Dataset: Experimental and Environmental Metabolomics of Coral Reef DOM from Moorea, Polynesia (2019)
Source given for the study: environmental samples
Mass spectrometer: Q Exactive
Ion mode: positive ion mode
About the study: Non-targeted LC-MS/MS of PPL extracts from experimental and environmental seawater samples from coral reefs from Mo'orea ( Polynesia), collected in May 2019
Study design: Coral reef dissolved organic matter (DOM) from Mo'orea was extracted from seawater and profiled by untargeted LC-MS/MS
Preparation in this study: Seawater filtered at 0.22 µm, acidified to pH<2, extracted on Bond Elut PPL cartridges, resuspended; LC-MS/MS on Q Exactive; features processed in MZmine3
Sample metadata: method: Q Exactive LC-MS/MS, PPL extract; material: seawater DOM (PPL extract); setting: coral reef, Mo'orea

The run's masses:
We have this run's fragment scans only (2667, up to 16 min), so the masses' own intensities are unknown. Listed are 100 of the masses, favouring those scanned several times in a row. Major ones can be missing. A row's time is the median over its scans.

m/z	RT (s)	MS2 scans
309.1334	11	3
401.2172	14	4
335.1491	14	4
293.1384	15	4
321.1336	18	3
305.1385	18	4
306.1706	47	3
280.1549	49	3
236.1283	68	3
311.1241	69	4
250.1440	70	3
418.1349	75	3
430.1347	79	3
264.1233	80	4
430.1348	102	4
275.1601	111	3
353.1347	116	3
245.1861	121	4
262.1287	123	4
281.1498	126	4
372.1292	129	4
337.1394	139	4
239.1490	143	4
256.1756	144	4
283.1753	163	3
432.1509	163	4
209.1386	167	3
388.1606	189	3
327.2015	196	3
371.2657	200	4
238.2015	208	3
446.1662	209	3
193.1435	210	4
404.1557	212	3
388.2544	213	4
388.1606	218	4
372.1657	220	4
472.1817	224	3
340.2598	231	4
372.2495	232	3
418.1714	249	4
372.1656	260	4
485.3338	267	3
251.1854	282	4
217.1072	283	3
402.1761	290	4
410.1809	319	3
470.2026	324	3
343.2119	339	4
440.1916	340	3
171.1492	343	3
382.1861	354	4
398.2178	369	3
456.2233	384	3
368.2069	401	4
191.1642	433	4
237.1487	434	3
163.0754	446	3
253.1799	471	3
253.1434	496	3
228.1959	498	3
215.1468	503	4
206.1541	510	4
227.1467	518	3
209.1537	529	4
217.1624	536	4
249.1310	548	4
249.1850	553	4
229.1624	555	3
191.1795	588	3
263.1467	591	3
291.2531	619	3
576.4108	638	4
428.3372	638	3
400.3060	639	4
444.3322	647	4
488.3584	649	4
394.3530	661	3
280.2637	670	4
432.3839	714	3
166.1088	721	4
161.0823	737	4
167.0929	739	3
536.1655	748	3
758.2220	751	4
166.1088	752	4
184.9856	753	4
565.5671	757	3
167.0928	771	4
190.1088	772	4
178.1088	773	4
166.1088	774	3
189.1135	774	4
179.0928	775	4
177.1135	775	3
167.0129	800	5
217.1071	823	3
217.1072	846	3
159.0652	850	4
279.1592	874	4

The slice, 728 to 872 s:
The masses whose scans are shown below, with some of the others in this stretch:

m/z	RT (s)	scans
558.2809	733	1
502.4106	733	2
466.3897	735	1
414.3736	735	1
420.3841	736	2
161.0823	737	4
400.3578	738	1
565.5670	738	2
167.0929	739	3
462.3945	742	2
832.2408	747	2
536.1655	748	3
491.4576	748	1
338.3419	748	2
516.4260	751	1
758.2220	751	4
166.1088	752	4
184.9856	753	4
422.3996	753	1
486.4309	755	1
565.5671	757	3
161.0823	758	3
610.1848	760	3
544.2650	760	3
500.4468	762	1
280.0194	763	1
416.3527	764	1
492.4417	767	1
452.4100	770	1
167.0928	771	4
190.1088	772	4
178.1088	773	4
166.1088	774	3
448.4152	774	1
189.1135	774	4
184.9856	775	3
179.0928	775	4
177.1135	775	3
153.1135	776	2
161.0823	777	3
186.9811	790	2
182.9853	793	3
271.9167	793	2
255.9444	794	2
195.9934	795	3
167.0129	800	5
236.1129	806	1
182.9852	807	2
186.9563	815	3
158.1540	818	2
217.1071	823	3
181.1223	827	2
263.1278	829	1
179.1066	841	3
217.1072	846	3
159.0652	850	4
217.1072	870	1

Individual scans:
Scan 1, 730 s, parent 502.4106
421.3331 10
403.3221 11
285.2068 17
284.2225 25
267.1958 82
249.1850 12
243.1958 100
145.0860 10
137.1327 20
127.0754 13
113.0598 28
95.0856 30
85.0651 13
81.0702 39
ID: Composition C28H56NO6+; not identified further.
Fragment ions:
- 81.0702 = C6H9+
- 85.0651 = C5H9O+
- 95.0856 = C7H11+
- 113.0598 = C6H9O2+
- 127.0754 = C7H11O2+
- 137.1327 = C10H17+
- 145.0860 = C7H13O3+
- 243.1958 = C14H27O3+
- 249.1850 = C16H25O2+
- 267.1958 = C16H27O3+
- 284.2225 = C16H30NO3+
- 285.2068 = C16H29O4+
- 403.3221 = C26H43O3+

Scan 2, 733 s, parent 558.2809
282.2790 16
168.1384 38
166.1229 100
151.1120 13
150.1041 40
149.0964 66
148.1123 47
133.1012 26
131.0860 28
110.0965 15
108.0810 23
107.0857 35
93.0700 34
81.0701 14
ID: Low-mass fragments fit 168.1384 C10H18NO+, 166.1229 C10H16NO+, 151.1120 C10H15O+, 149.0964 C10H13O+, 148.1123 C10H14N+, 133.1012 C10H13+, 131.0860 C10H11+, 110.0965 C7H12N+, 108.0810 C7H10N+, 107.0857 C8H11+, 93.0700 C7H9+, 81.0701 C6H9+. Formula candidates: C29H40N3O8+ 0.41.

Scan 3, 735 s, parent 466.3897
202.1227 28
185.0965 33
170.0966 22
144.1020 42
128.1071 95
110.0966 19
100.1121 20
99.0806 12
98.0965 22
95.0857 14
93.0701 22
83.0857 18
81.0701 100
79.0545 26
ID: Composition C28H52NO4+; not identified further. A better scan would help confirm this.
Fragment ions:
- 79.0545 = C6H7+
- 81.0701 = C6H9+
- 83.0857 = C6H11+
- 93.0701 = C7H9+
- 95.0857 = C7H11+
- 98.0965 = C6H12N+
- 99.0806 = C6H11O+
- 100.1121 = C6H14N+
- 110.0966 = C7H12N+
- 128.1071 = C7H14NO+
- 144.1020 = C7H14NO2+
- 170.0966 = C12H12N+
- 185.0965 = C13H13O+
- 202.1227 = C13H16NO+

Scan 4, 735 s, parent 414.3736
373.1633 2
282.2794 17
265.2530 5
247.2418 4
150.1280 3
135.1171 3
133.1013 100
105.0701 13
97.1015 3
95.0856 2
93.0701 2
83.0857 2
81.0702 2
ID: C28H48NO+; most likely C28H47NO as [M+H]+. No structure assigned.
Fragment ions:
- 105.0701 = C8H9+
- 133.1013 = C10H13+
- 247.2418 = C18H31+
- 265.2530 = C18H33O+
- 282.2794 = C18H36NO+

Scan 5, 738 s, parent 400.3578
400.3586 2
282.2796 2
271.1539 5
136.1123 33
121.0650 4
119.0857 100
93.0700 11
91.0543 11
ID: Composition C27H46NO+; not identified further.
Fragment ions:
- 91.0543 = C7H7+
- 93.0700 = C7H9+
- 119.0857 = C9H11+
- 136.1123 = C9H14N+
- 400.3586 = precursor

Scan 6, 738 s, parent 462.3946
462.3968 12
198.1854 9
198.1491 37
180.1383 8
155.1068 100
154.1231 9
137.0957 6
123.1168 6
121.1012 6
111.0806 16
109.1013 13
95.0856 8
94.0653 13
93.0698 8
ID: Tentative composition C29H52NO3+.
Fragment ions:
- 93.0698 = C7H9+
- 94.0653 = C6H8N+
- 95.0856 = C7H11+
- 109.1013 = C8H13+
- 111.0806 = C7H11O+
- 121.1012 = C9H13+
- 123.1168 = C9H15+
- 137.0957 = C9H13O+
- 154.1231 = C9H16NO+
- 155.1068 = C9H15O2+
- 180.1383 = C11H18NO+
- 198.1491 = C11H20NO2+
- 198.1854 = C12H24NO+
- 462.3968 = precursor

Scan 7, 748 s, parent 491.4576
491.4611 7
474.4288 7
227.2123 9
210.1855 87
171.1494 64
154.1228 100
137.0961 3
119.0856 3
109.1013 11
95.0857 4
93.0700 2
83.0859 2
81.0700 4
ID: Composition C31H59N2O2+; not identified further.
Fragment ions:
- 95.0857 = C7H11+
- 109.1013 = C8H13+
- 154.1228 = C9H16NO+
- 171.1494 = C9H19N2O+
- 210.1855 = C13H24NO+
- 227.2123 = C13H27N2O+
- 491.4611 = precursor

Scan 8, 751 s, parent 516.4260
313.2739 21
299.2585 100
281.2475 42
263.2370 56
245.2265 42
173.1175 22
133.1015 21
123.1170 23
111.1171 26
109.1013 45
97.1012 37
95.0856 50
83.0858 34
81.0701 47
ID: C29H58NO6+; most likely C29H54O6 as [M+NH4]+. No structure assigned.
Fragment ions:
- 81.0701 = C6H9+
- 83.0858 = C6H11+
- 95.0856 = C7H11+
- 97.1012 = C7H13+
- 109.1013 = C8H13+
- 111.1171 = C8H15+
- 123.1170 = C9H15+
- 133.1015 = C10H13+
- 173.1175 = C9H17O3+
- 245.2265 = C18H29+
- 263.2370 = C18H31O+
- 281.2475 = C18H33O2+
- 299.2585 = C18H35O3+
- 313.2739 = C19H37O3+

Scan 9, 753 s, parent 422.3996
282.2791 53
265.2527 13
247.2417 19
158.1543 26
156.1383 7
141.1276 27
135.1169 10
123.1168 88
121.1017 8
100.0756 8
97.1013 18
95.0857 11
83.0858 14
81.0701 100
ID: Tentative composition C27H52NO2+.
Fragment ions:
- 81.0701 = C6H9+
- 83.0858 = C6H11+
- 95.0857 = C7H11+
- 97.1013 = C7H13+
- 100.0756 = C5H10NO+
- 121.1017 = C9H13+
- 123.1168 = C9H15+
- 135.1169 = C10H15+
- 141.1276 = C9H17O+
- 156.1383 = C9H18NO+
- 158.1543 = C9H20NO+
- 247.2417 = C18H31+
- 265.2527 = C18H33O+
- 282.2791 = C18H36NO+

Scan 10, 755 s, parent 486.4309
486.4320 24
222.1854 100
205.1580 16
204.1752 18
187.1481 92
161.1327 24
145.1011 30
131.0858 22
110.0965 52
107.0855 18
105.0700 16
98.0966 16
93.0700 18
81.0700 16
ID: Composition C32H56NO2+; not identified further.
Fragment ions:
- 81.0700 = C6H9+
- 93.0700 = C7H9+
- 98.0966 = C6H12N+
- 105.0700 = C8H9+
- 107.0855 = C8H11+
- 110.0965 = C7H12N+
- 131.0858 = C10H11+
- 145.1011 = C11H13+
- 161.1327 = C12H17+
- 187.1481 = C14H19+
- 204.1752 = C14H22N+
- 205.1580 = C14H21O+
- 222.1854 = C14H24NO+
- 486.4320 = precursor

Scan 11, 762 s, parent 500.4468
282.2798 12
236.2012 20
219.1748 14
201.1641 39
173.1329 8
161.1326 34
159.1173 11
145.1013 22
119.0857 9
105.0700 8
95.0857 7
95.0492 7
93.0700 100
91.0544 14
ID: Composition C33H58NO2+; not identified further.
Fragment ions:
- 91.0544 = C7H7+
- 93.0700 = C7H9+
- 95.0492 = C6H7O+
- 95.0857 = C7H11+
- 105.0700 = C8H9+
- 119.0857 = C9H11+
- 145.1013 = C11H13+
- 159.1173 = C12H15+
- 161.1326 = C12H17+
- 173.1329 = C13H17+
- 201.1641 = C15H21+
- 219.1748 = C15H23O+
- 236.2012 = C15H26NO+
- 282.2798 = C18H36NO+

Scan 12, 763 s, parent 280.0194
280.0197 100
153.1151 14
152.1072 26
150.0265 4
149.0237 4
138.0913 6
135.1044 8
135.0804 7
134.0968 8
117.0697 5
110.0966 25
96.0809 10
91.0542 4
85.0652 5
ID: No annotation.

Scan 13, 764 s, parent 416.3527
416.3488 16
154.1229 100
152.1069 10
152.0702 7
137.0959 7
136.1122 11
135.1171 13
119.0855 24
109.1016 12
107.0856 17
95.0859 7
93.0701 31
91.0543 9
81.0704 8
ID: Composition C27H46NO2+; not identified further.
Fragment ions:
- 81.0704 = C6H9+
- 91.0543 = C7H7+
- 93.0701 = C7H9+
- 95.0859 = C7H11+
- 107.0856 = C8H11+
- 109.1016 = C8H13+
- 119.0855 = C9H11+
- 135.1171 = C10H15+
- 136.1122 = C9H14N+
- 137.0959 = C9H13O+
- 152.0702 = C8H10NO2+
- 152.1069 = C9H14NO+
- 154.1229 = C9H16NO+
- 416.3488 = precursor

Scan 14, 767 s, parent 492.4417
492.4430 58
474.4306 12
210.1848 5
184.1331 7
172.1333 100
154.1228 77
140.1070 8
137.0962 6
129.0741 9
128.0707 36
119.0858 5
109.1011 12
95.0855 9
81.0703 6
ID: Tentative composition C31H58NO3+.
Fragment ions:
- 81.0703 = C6H9+
- 95.0855 = C7H11+
- 109.1011 = C8H13+
- 119.0858 = C9H11+
- 128.0707 = C6H10NO2+
- 137.0962 = C9H13O+
- 140.1070 = C8H14NO+
- 154.1228 = C9H16NO+
- 172.1333 = C9H18NO2+
- 184.1331 = C10H18NO2+
- 210.1848 = C13H24NO+
- 474.4306 = C31H56NO2+ loss of H2O
- 492.4430 = precursor

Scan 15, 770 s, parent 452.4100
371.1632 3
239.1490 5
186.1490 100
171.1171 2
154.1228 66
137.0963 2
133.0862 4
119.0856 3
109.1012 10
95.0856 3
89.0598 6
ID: C28H54NO3+; most likely C28H53NO3 as [M+H]+. No structure assigned.
Fragment ions:
- 109.1012 = C8H13+
- 154.1228 = C9H16NO+
- 186.1490 = C10H20NO2+
Chance of each structure for C28H53NO3 [M+H]+:
- CCCCCCCCCCCCCCCCCC(=O)NCC1(CC(=O)OC)CCCCC1 (in silico) 14%
- CCCCCCCCCCCCCCCCCCC(=O)NCC1(CC(=O)O)CCCCC1 (in silico) 6%
- something else 80%

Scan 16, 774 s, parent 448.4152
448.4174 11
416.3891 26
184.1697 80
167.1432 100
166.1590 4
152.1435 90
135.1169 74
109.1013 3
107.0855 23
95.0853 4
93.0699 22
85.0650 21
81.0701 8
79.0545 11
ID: Composition C29H54NO2+; not identified further.
Fragment ions:
- 79.0545 = C6H7+
- 81.0701 = C6H9+
- 85.0650 = C5H9O+
- 93.0699 = C7H9+
- 95.0853 = C7H11+
- 107.0855 = C8H11+
- 135.1169 = C10H15+
- 152.1435 = C10H18N+
- 167.1432 = C11H19O+
- 184.1697 = C11H22NO+
- 416.3891 = C28H50NO+ loss of CH4O
- 448.4174 = precursor

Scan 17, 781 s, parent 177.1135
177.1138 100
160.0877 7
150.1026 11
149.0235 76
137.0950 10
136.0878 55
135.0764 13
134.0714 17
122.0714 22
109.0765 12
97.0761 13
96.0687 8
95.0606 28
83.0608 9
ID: Composition C9H13N4+; not identified further.
Fragment ions:
- 83.0608 = C4H7N2+ loss of C5H6N2
- 95.0606 = C5H7N2+ loss of C4H6N2
- 97.0761 = C5H9N2+ loss of C4H4N2
- 109.0765 = C6H9N2+ loss of C3H4N2
- 122.0714 = C6H8N3+ loss of C3H5N
- 134.0714 = C7H8N3+ loss of C2H5N
- 136.0878 = C7H10N3+ loss of C2H3N
- 137.0950 = C7H11N3+•
- 150.1026 = C8H12N3+ loss of HCN
- 160.0877 = C9H10N3+ loss of NH3
- 177.1138 = precursor

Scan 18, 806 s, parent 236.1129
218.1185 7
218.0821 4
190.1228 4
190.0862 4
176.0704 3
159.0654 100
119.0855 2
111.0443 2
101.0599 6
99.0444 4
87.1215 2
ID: [M+NH4]+ of C9H14O6, probably triacetin, CC(=O)OCC(COC(C)=O)OC(C)=O.
Fragment ions:
- 101.0599 = C5H9O2+
- 159.0654 = C7H11O4+ loss of C2H7NO2
Chance of each structure for C9H14O6 [M+NH4]+:
- triacetin, CC(=O)OCC(COC(C)=O)OC(C)=O 77%
- 1,1-diacetyloxypropan-2-yl acetate, CC(=O)OC(C)C(OC(C)=O)OC(C)=O 6%
- something else 17%

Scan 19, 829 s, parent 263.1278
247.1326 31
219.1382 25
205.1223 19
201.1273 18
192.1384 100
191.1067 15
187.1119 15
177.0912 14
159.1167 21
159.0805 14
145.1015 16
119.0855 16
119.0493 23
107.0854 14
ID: Composition C15H19O4+; not identified further.
Fragment ions:
- 107.0854 = C8H11+
- 119.0493 = C8H7O+
- 119.0855 = C9H11+
- 145.1015 = C11H13+
- 159.0805 = C11H11O+
- 159.1167 = C12H15+
- 177.0912 = C11H13O2+ loss of C4H6O2
- 187.1119 = C13H15O+ loss of C2H4O3
- 191.1067 = C12H15O2+ loss of C3H4O2
- 201.1273 = C14H17O+ loss of CH2O3
- 205.1223 = C13H17O2+ loss of C2H2O2
- 219.1382 = C14H19O2+ loss of CO2

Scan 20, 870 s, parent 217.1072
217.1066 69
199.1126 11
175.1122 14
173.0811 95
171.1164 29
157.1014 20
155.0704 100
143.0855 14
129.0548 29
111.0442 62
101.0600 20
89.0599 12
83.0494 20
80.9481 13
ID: C10H17O5+; most likely C10H16O5 as [M+H]+. No structure assigned.
Fragment ions:
- 83.0494 = C5H7O+
- 89.0599 = C4H9O2+
- 101.0600 = C5H9O2+
- 111.0442 = C6H7O2+
- 129.0548 = C6H9O3+ loss of C4H8O2
- 155.0704 = C8H11O3+ loss of C2H6O2
- 173.0811 = C8H13O4+ loss of C2H4O
- 217.1066 = precursor

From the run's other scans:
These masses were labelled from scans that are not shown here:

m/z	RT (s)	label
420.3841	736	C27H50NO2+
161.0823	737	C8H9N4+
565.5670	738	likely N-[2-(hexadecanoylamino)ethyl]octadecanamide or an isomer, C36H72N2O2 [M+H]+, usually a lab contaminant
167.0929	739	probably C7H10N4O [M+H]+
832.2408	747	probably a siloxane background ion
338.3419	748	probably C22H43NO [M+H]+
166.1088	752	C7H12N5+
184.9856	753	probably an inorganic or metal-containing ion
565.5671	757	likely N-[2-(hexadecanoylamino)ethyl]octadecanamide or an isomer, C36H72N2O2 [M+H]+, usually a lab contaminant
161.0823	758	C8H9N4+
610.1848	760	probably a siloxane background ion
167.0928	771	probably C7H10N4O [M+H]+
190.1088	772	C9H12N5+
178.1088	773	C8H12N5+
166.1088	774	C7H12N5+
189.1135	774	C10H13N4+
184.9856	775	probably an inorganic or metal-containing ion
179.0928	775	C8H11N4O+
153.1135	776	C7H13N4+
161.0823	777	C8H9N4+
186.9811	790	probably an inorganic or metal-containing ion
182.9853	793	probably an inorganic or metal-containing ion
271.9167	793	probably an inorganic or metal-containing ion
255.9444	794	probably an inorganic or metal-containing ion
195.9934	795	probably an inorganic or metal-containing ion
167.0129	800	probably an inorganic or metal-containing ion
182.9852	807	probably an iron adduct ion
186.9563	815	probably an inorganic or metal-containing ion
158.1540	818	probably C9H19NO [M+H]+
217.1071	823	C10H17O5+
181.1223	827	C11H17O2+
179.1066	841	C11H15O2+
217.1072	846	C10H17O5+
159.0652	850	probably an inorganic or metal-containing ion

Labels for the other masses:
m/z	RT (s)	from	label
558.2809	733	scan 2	unknown
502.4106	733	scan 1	C28H56NO6+
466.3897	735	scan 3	probably C28H52NO4+
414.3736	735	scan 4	probably C28H47NO [M+H]+
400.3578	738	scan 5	C27H46NO+
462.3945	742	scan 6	tentatively C29H52NO3+
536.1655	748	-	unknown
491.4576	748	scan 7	C31H59N2O2+
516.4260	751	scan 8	probably C29H54O6 [M+NH4]+
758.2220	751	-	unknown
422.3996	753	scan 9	tentatively C27H52NO2+
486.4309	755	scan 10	C32H56NO2+
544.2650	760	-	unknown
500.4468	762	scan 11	C33H58NO2+
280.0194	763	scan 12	unknown
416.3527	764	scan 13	C27H46NO2+
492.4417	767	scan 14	tentatively C31H58NO3+
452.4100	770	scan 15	probably C28H53NO3 [M+H]+
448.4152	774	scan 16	C29H54NO2+
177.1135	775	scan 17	C9H13N4+
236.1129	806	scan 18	likely triacetin, C9H14O6 [M+NH4]+
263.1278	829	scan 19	C15H19O4+
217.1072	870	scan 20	probably C10H16O5 [M+H]+